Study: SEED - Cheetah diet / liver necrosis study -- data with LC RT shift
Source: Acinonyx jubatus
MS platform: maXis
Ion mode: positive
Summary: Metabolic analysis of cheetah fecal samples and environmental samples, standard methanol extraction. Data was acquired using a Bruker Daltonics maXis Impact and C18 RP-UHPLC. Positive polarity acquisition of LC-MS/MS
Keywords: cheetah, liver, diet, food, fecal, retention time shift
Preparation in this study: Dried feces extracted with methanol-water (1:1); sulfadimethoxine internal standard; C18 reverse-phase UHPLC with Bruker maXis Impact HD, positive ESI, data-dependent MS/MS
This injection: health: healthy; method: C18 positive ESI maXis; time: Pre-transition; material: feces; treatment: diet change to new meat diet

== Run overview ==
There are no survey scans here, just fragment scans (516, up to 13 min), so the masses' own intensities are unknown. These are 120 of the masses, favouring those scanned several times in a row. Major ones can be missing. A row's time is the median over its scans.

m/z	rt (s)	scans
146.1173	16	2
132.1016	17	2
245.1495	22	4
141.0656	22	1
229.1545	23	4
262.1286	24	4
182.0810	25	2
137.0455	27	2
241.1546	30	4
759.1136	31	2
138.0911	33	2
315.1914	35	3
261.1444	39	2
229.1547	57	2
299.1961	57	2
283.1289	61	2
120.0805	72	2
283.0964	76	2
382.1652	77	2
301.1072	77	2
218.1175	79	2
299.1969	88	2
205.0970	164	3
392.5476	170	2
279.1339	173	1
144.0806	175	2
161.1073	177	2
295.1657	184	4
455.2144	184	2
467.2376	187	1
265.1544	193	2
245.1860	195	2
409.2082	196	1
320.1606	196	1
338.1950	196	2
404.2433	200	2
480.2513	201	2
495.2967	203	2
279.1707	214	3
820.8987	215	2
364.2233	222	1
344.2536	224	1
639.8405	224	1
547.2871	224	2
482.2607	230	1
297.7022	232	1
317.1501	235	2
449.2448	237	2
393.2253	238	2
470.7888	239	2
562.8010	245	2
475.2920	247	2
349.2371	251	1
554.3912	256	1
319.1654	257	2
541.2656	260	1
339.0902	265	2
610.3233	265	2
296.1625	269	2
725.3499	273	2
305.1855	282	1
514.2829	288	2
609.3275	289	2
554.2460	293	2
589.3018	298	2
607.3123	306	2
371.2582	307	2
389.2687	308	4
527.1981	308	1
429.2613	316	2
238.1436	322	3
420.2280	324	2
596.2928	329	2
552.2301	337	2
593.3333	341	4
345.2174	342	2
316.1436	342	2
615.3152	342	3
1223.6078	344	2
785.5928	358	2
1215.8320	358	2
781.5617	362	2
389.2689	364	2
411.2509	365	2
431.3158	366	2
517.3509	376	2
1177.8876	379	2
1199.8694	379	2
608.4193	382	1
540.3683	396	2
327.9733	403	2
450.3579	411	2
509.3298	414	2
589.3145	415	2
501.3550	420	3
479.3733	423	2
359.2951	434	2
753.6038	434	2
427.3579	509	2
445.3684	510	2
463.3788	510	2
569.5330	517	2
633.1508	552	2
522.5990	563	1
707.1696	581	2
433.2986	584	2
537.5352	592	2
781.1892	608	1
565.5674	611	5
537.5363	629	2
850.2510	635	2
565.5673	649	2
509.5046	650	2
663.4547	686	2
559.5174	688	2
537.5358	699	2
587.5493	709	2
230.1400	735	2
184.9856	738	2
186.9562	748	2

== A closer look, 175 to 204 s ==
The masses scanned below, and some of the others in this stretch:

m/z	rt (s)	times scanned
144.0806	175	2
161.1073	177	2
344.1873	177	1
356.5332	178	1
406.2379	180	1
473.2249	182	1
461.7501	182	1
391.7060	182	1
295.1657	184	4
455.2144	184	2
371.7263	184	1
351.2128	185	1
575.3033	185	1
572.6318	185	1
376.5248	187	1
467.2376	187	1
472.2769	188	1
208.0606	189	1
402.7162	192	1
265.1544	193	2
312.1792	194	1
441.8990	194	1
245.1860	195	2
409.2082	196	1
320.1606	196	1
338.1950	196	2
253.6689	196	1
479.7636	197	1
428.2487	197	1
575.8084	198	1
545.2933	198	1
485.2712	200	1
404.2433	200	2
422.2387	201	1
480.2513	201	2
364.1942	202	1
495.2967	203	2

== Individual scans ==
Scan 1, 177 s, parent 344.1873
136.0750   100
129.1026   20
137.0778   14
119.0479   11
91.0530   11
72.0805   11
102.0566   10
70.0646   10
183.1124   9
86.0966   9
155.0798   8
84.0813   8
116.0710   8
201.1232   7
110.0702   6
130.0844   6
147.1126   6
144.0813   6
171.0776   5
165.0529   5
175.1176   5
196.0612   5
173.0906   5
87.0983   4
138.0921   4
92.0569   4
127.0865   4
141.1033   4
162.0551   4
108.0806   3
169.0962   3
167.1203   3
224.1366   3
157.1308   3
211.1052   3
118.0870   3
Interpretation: Small ions: 129.1026 C6H13N2O+, 116.0710 C5H10NO2+, 86.0966 C5H12N+, 84.0813 C5H10N+, 72.0805 C4H10N+, 70.0646 C4H8N+.

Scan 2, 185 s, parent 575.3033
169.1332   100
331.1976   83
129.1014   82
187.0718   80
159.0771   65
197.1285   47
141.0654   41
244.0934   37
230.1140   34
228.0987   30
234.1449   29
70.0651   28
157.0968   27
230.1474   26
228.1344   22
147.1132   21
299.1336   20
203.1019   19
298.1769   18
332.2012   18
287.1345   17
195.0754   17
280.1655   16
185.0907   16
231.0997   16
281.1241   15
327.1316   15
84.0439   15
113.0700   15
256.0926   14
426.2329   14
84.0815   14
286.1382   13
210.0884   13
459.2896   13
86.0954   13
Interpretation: Likely formula C24H42N6O10 ([M+H]+, ion C24H43N6O10+). Class: Carboxylic acids and derivatives. This scan alone may not settle the call.
Peaks: 331.1976 C14H27N4O5+; 327.1316 C15H21NO7+•; 287.1345 C11H19N4O5+; 286.1382 C12H20N3O5+; 281.1241 C12H17N4O4+; 280.1655 C14H22N3O3+; 256.0926 C10H14N3O5+; 244.0934 C11H16O6+•; 234.1449 C9H20N3O4+; 231.0997 C12H13N3O2+•; 228.1344 C10H18N3O3+; 228.0987 C11H16O5+•; 210.0884 C11H14O4+•; 203.1019 C8H15N2O4+; 197.1285 C10H17N2O2+; 195.0754 C9H11N2O3+; 169.1332 C9H17N2O+; 157.0968 C7H13N2O2+; 147.1132 C6H15N2O2+; 141.0654 C6H9N2O2+; 129.1014 C6H13N2O+; 113.0700 C5H9N2O+; 86.0954 C5H12N+; 84.0815 C5H10N+; 84.0439 C4H6NO+; 70.0651 C4H8N+

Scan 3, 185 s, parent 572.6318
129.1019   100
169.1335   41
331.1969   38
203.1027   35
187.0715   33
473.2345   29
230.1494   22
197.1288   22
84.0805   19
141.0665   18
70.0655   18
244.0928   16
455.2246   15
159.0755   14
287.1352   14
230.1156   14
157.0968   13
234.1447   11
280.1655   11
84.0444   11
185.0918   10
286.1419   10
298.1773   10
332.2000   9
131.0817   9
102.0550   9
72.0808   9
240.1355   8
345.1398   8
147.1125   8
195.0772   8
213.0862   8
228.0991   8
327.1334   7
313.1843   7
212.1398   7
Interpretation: Small ions: 169.1335 C9H17N2O+, 159.0755 C6H11N2O3+, 157.0968 C7H13N2O2+, 147.1125 C6H15N2O2+, 131.0817 C5H11N2O2+, 129.1019 C6H13N2O+, 102.0550 C4H8NO2+, 84.0805 C5H10N+, 84.0444 C4H6NO+, 72.0808 C4H10N+, 70.0655 C4H8N+. Often a marker: 84.0805 (lysine or pipecolate immonium), 70.0655 (proline immonium); isomers are possible.

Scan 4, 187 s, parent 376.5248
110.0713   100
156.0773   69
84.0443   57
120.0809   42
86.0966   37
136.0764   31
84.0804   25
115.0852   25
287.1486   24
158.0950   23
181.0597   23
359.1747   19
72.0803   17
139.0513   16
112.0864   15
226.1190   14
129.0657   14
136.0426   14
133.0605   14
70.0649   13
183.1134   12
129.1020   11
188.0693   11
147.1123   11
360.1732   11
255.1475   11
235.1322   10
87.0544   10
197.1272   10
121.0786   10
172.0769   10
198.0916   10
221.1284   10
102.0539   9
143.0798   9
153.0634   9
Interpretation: Small ions: 147.1123 C6H15N2O2+, 129.1020 C6H13N2O+, 129.0657 C5H9N2O2+, 120.0809 C8H10N+, 112.0864 C5H10N3+, 110.0713 C5H8N3+, 86.0966 C5H12N+, 84.0804 C5H10N+, 84.0443 C4H6NO+, 72.0803 C4H10N+, 70.0649 C4H8N+. Often a marker: 120.0809 (phenylalanine immonium), 110.0713 (histidine immonium), 86.0966 (leucine or isoleucine immonium); isomers are possible.

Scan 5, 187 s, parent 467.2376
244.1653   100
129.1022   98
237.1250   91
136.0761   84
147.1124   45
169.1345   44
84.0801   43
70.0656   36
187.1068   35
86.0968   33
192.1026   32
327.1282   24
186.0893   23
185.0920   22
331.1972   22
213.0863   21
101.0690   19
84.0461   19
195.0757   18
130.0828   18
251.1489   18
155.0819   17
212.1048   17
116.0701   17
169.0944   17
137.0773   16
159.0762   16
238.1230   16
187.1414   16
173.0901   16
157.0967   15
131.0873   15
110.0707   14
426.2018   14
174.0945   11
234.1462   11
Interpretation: Small ions: 159.0762 C6H11N2O3+, 157.0967 C7H13N2O2+, 147.1124 C6H15N2O2+, 129.1022 C6H13N2O+, 116.0701 C5H10NO2+, 110.0707 C5H8N3+, 86.0968 C5H12N+, 84.0801 C5H10N+, 70.0656 C4H8N+. Often a marker: 86.0968 (leucine or isoleucine immonium), 84.0801 (lysine or pipecolate immonium), 70.0656 (proline immonium); isomers are possible.

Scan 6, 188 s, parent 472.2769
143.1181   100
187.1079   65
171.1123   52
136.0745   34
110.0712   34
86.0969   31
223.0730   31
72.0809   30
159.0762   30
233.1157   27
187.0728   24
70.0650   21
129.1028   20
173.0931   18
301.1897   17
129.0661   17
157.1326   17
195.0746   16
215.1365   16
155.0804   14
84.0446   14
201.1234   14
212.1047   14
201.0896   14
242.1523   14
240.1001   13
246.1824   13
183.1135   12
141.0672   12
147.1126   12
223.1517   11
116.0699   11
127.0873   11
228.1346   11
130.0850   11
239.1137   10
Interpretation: Likely formula C21H37N5O7 ([M+H]+, ion C21H38N5O7+). Class: Polypeptides. This scan alone may not settle the call.
Peaks: 301.1897 C18H25N2O2+; 242.1523 C14H18N4+•; 240.1001 C13H12N4O+•; 239.1137 C10H15N4O3+; 233.1157 C12H15N3O2+•; 228.1346 C10H18N3O3+; 223.0730 C13H9N3O+•; 201.1234 C9H17N2O3+; 195.0746 C7H9N5O2+•; 187.1079 C8H15N2O3+; 187.0728 C10H9N3O+•; 171.1123 C8H15N2O2+; 159.0762 C6H11N2O3+; 157.1326 C8H17N2O+; 155.0804 C7H11N2O2+; 147.1126 C6H15N2O2+; 143.1181 C7H15N2O+; 136.0745 C8H10NO+; 129.1028 C6H13N2O+; 129.0661 C5H9N2O2+; 116.0699 C5H10NO2+; 110.0712 C5H8N3+; 86.0969 C5H12N+; 84.0446 C4H6NO+; 72.0809 C4H10N+; 70.0650 C4H8N+

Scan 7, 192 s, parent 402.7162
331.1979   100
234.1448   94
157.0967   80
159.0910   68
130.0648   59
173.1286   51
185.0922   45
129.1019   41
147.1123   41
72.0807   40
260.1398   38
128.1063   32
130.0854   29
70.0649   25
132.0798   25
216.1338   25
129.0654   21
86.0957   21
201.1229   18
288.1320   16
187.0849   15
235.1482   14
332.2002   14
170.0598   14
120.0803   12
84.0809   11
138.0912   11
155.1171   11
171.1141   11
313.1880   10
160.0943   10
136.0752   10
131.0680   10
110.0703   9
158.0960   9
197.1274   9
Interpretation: Small ions: 159.0910 C10H11N2+, 158.0960 C11H12N+, 157.0967 C7H13N2O2+, 147.1123 C6H15N2O2+, 138.0912 C8H12NO+, 136.0752 C8H10NO+, 132.0798 C9H10N+, 130.0648 C9H8N+, 129.1019 C6H13N2O+, 129.0654 C5H9N2O2+, 120.0803 C8H10N+, 86.0957 C5H12N+, 84.0809 C5H10N+, 72.0807 C4H10N+, 70.0649 C4H8N+. Often a marker: 159.0910 (tryptophan immonium), 130.0648 (indole methylene), 86.0957 (leucine or isoleucine immonium); isomers are possible.

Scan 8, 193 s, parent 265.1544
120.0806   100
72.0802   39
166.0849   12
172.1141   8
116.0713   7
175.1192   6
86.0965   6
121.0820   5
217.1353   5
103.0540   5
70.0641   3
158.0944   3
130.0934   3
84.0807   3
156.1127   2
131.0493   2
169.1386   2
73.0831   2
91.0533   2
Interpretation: Likely formula C14H20N2O3 ([M+H]+, ion C14H21N2O3+). Class: Carboxylic acids and derivatives.
Peaks: 166.0849 C9H12NO2+ loss of C5H9NO; 120.0806 C8H10N+ loss of C6H11NO3; 116.0713 C5H10NO2+ loss of C9H11NO; 103.0540 C8H7+ loss of C6H14N2O3; 86.0965 C5H12N+ loss of C9H9NO3; 72.0802 C4H10N+ loss of C10H11NO3
Ranked candidates for C14H20N2O3 [M+H]+: Valylphenylalanine, CC(C)C(N)C(=O)NC(Cc1ccccc1)C(=O)O, p=0.10; other, p=0.90

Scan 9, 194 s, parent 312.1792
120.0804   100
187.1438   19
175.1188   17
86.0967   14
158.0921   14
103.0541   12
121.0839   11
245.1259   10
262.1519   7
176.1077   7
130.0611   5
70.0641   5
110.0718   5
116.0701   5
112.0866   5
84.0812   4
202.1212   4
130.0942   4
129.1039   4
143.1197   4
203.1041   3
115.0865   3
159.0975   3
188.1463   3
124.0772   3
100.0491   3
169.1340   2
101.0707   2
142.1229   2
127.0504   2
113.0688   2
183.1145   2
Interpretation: Small ions: 120.0804 C8H10N+, 103.0541 C8H7+, 86.0967 C5H12N+. Often a marker: 120.0804 (phenylalanine immonium); isomers are possible. Candidate ion formulas, none certain: C16H26NO5+, score 0.12.

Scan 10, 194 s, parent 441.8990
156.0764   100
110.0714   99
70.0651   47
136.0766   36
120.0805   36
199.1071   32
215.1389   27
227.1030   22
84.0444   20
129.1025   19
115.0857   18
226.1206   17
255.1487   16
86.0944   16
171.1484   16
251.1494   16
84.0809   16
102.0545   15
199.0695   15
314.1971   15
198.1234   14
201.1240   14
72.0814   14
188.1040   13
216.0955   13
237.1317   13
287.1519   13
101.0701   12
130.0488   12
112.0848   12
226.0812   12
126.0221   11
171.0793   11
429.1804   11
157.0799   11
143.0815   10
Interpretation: Small ions: 156.0764 C6H10N3O2+, 143.0815 C6H11N2O2+, 129.1025 C6H13N2O+, 120.0805 C8H10N+, 115.0857 C5H11N2O+, 102.0545 C4H8NO2+, 101.0701 C4H9N2O+, 84.0809 C5H10N+, 84.0444 C4H6NO+, 70.0651 C4H8N+. Often a marker: 120.0805 (phenylalanine immonium), 84.0809 (lysine or pipecolate immonium), 84.0444 (glutamate or glutamine fragment); isomers are possible.

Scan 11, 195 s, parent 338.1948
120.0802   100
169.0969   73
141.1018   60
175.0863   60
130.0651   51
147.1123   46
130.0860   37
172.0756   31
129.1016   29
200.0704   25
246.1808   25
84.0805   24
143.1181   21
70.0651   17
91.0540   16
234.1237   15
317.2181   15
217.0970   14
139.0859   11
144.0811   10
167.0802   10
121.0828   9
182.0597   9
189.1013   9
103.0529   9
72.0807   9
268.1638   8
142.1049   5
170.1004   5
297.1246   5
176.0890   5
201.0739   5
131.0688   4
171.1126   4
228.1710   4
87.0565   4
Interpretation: Small ions: 147.1123 C6H15N2O2+, 144.0811 C10H10N+, 143.1181 C7H15N2O+, 141.1018 C7H13N2O+, 130.0860 C6H12NO2+, 130.0651 C9H8N+, 120.0802 C8H10N+, 91.0540 C7H7+, 84.0805 C5H10N+, 72.0807 C4H10N+, 70.0651 C4H8N+. Often a marker: 130.0651 (indole methylene), 120.0802 (phenylalanine immonium), 91.0540 (benzyl or tropylium); isomers are possible.

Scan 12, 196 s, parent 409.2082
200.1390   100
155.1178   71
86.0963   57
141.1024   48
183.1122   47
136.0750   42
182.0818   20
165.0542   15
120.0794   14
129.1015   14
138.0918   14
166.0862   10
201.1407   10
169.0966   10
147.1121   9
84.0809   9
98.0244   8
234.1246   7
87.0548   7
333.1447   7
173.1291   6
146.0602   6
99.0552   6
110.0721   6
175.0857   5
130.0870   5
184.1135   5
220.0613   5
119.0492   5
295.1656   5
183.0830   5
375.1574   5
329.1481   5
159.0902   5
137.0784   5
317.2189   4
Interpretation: [M+H]+ of C19H28N4O6; a weak lead is Asn-Leu-Tyr, CC(C)CC(NC(=O)C(N)CC(N)=O)C(=O)NC(Cc1ccc(O)cc1)C(=O)O or something close to it. Class: Polypeptides.
Peaks: 333.1447 C17H21N2O5+ loss of C2H8N2O; 329.1481 C18H21N2O4+; 295.1656 C15H23N2O4+ loss of C4H6N2O2; 200.1390 C9H18N3O2+; 183.1122 C9H15N2O2+; 175.0857 C10H11N2O+; 169.0966 C8H13N2O2+; 166.0862 C9H12NO2+; 165.0542 C9H9O3+; 155.1178 C8H15N2O+; 147.1121 C6H15N2O2+; 146.0602 C9H8NO+; 141.1024 C7H13N2O+; 138.0918 C8H12NO+; 136.0750 C8H10NO+; 130.0870 C6H12NO2+; 129.1015 C6H13N2O+; 119.0492 C8H7O+; 99.0552 C4H7N2O+; 98.0244 C4H4NO2+; 87.0548 C3H7N2O+; 86.0963 C5H12N+; 84.0809 C5H10N+
Ranked candidates for C19H28N4O6 [M+H]+: Asn-Leu-Tyr, CC(C)CC(NC(=O)C(N)CC(N)=O)C(=O)NC(Cc1ccc(O)cc1)C(=O)O, p=0.42; Asn-Ile-Tyr, CCC(C)C(NC(=O)C(N)CC(N)=O)C(=O)NC(Cc1ccc(O)cc1)C(=O)O, p=0.10; other, p=0.48

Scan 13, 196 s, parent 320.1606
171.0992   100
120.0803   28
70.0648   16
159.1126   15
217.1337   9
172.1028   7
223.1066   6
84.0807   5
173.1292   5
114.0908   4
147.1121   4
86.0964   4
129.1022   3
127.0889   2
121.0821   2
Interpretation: [M+H]+ of C16H21N3O4; a weak lead is Pro-Phe-Gly, O=C(O)CNC(=O)C(Cc1ccccc1)NC(=O)C1CCCN1 or something close to it.
Peaks: 223.1066 C11H15N2O3+ loss of C5H7NO; 217.1337 C13H17N2O+ loss of C3H5NO3; 159.1126 C7H15N2O2+ loss of C9H7NO2; 120.0803 C8H10N+; 84.0807 C5H10N+; 70.0648 C4H8N+

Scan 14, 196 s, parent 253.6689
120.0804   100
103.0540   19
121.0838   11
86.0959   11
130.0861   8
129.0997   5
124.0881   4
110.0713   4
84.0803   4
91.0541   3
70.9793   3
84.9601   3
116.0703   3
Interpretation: No confident match or formula.

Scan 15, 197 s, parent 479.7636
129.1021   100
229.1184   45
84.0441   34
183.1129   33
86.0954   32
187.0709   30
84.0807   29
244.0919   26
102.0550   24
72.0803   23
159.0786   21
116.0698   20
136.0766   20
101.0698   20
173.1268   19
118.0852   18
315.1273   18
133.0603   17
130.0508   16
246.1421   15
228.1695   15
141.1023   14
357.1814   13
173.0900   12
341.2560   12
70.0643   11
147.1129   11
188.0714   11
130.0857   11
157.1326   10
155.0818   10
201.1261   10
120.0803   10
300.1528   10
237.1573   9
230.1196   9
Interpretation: Small ions: 147.1129 C6H15N2O2+, 141.1023 C7H13N2O+, 130.0857 C6H12NO2+, 129.1021 C6H13N2O+, 120.0803 C8H10N+, 116.0698 C5H10NO2+, 102.0550 C4H8NO2+, 84.0807 C5H10N+, 84.0441 C4H6NO+, 72.0803 C4H10N+, 70.0643 C4H8N+. Often a marker: 84.0807 (lysine or pipecolate immonium), 84.0441 (glutamate or glutamine fragment); isomers are possible.

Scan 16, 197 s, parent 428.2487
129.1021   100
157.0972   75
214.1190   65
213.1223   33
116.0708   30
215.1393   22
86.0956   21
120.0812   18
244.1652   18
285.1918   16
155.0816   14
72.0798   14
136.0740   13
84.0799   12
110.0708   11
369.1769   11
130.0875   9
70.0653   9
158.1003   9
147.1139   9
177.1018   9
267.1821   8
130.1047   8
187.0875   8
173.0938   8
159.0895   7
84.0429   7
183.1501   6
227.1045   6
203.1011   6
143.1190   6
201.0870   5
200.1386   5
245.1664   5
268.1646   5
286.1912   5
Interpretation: [M+H]+ of C19H33N5O6; a weak lead is CC(C)C(NC(=O)CN)C(=O)NCC(=O)NC(C(=O)N1CCCC1C(=O)O)C(C)C or something close to it. Class: Polypeptides.
Peaks: 369.1769 C16H25N4O6+ loss of C3H9N; 286.1912 C17H24N3O+; 285.1918 C13H25N4O3+ loss of C6H9NO3; 268.1646 C13H22N3O3+ loss of C6H12N2O3; 244.1652 C11H22N3O3+ loss of C8H12N2O3; 215.1393 C10H19N2O3+; 214.1190 C9H16N3O3+; 213.1223 C10H17N2O3+; 201.0870 C8H13N2O4+; 200.1386 C9H18N3O2+; 177.1018 C10H13N2O+; 157.0972 C7H13N2O2+; 155.0816 C7H11N2O2+; 136.0740 C6H8N4+•; 129.1021 C6H13N2O+; 120.0812 C8H10N+; 116.0708 C5H10NO2+; 110.0708 C5H8N3+; 86.0956 C5H12N+; 84.0799 C5H10N+; 72.0798 C4H10N+; 70.0653 C4H8N+

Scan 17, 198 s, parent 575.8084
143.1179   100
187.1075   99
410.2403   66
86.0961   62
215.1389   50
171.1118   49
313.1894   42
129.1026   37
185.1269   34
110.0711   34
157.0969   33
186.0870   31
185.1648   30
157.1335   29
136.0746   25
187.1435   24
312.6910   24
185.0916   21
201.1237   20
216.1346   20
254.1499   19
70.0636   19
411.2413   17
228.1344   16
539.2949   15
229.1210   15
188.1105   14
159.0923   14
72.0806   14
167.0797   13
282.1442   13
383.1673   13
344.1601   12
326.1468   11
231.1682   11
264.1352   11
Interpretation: Small ions: 157.1335 C8H17N2O+, 157.0969 C7H13N2O2+, 143.1179 C7H15N2O+, 129.1026 C6H13N2O+, 110.0711 C5H8N3+, 86.0961 C5H12N+, 72.0806 C4H10N+. Often a marker: 110.0711 (histidine immonium), 86.0961 (leucine or isoleucine immonium); isomers are possible.

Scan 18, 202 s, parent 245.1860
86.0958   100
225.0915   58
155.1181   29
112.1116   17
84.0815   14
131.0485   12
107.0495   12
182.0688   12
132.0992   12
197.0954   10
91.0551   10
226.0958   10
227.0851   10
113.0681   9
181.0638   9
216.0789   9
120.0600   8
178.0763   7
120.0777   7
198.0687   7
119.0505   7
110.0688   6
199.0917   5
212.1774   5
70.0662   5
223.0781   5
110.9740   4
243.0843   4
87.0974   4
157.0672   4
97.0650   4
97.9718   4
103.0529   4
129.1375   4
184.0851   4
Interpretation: Likely formula C12H24N2O3 ([M+H]+, ion C12H25N2O3+). Class: Carboxylic acids and derivatives.
Peaks: 155.1181 C8H15N2O+ loss of C4H10O2; 131.0485 C9H7O+; 112.1116 C7H14N+ loss of C5H11NO3; 107.0495 C7H7O+; 97.0650 C6H9O+ loss of C6H16N2O2; 86.0958 C5H12N+ loss of C7H13NO3; 84.0815 C5H10N+ loss of C7H15NO3
Ranked candidates for C12H24N2O3 [M+H]+: Leucylleucine, CC(C)CC(N)C(=O)NC(CC(C)C)C(=O)O, p=0.11; H-Leu-Ile-OH, CCC(C)C(NC(=O)C(N)CC(C)C)C(=O)O, p=0.05; other, p=0.84

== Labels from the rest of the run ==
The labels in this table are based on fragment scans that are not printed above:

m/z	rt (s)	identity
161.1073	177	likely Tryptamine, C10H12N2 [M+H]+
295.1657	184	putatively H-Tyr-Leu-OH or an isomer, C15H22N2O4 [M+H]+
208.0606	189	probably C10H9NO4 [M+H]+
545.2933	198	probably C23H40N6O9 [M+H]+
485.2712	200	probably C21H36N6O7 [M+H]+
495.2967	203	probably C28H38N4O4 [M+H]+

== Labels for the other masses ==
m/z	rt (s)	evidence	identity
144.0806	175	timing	probably [M+H-NH3]+ of the molecule that gives 161.1073 (likely Tryptamine)
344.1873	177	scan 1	unlabelled
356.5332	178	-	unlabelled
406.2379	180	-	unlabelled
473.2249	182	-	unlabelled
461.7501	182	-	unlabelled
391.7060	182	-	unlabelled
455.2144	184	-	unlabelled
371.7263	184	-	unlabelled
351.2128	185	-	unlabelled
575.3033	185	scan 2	probably C24H42N6O10 [M+H]+
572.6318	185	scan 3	unlabelled
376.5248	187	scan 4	unlabelled
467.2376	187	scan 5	unlabelled
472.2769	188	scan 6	probably C21H37N5O7 [M+H]+
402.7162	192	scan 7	unlabelled
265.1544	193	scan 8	probably C14H20N2O3 [M+H]+
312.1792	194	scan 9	unlabelled
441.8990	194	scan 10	unlabelled
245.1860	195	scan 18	probably C12H24N2O3 [M+H]+
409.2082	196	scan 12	tentatively Asn-Leu-Tyr or an isomer, C19H28N4O6 [M+H]+
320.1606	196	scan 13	tentatively Pro-Phe-Gly or an isomer, C16H21N3O4 [M+H]+
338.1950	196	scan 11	unlabelled
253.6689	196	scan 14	unlabelled
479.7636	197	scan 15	unlabelled
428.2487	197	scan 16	tentatively CC(C)C(NC(=O)CN)C(=O)NCC(=O)NC(C(=O)N1CCCC1C(=O)O)C(C)C or an isomer, C19H33N5O6 [M+H]+
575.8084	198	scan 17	unlabelled
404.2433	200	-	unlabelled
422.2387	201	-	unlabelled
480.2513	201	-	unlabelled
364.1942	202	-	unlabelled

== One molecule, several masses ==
- At 177 s, 2 masses probably come from one molecule, likely Tryptamine (C10H12N2): 161.1073 [M+H]+ and 144.0806 [M+H-NH3]+.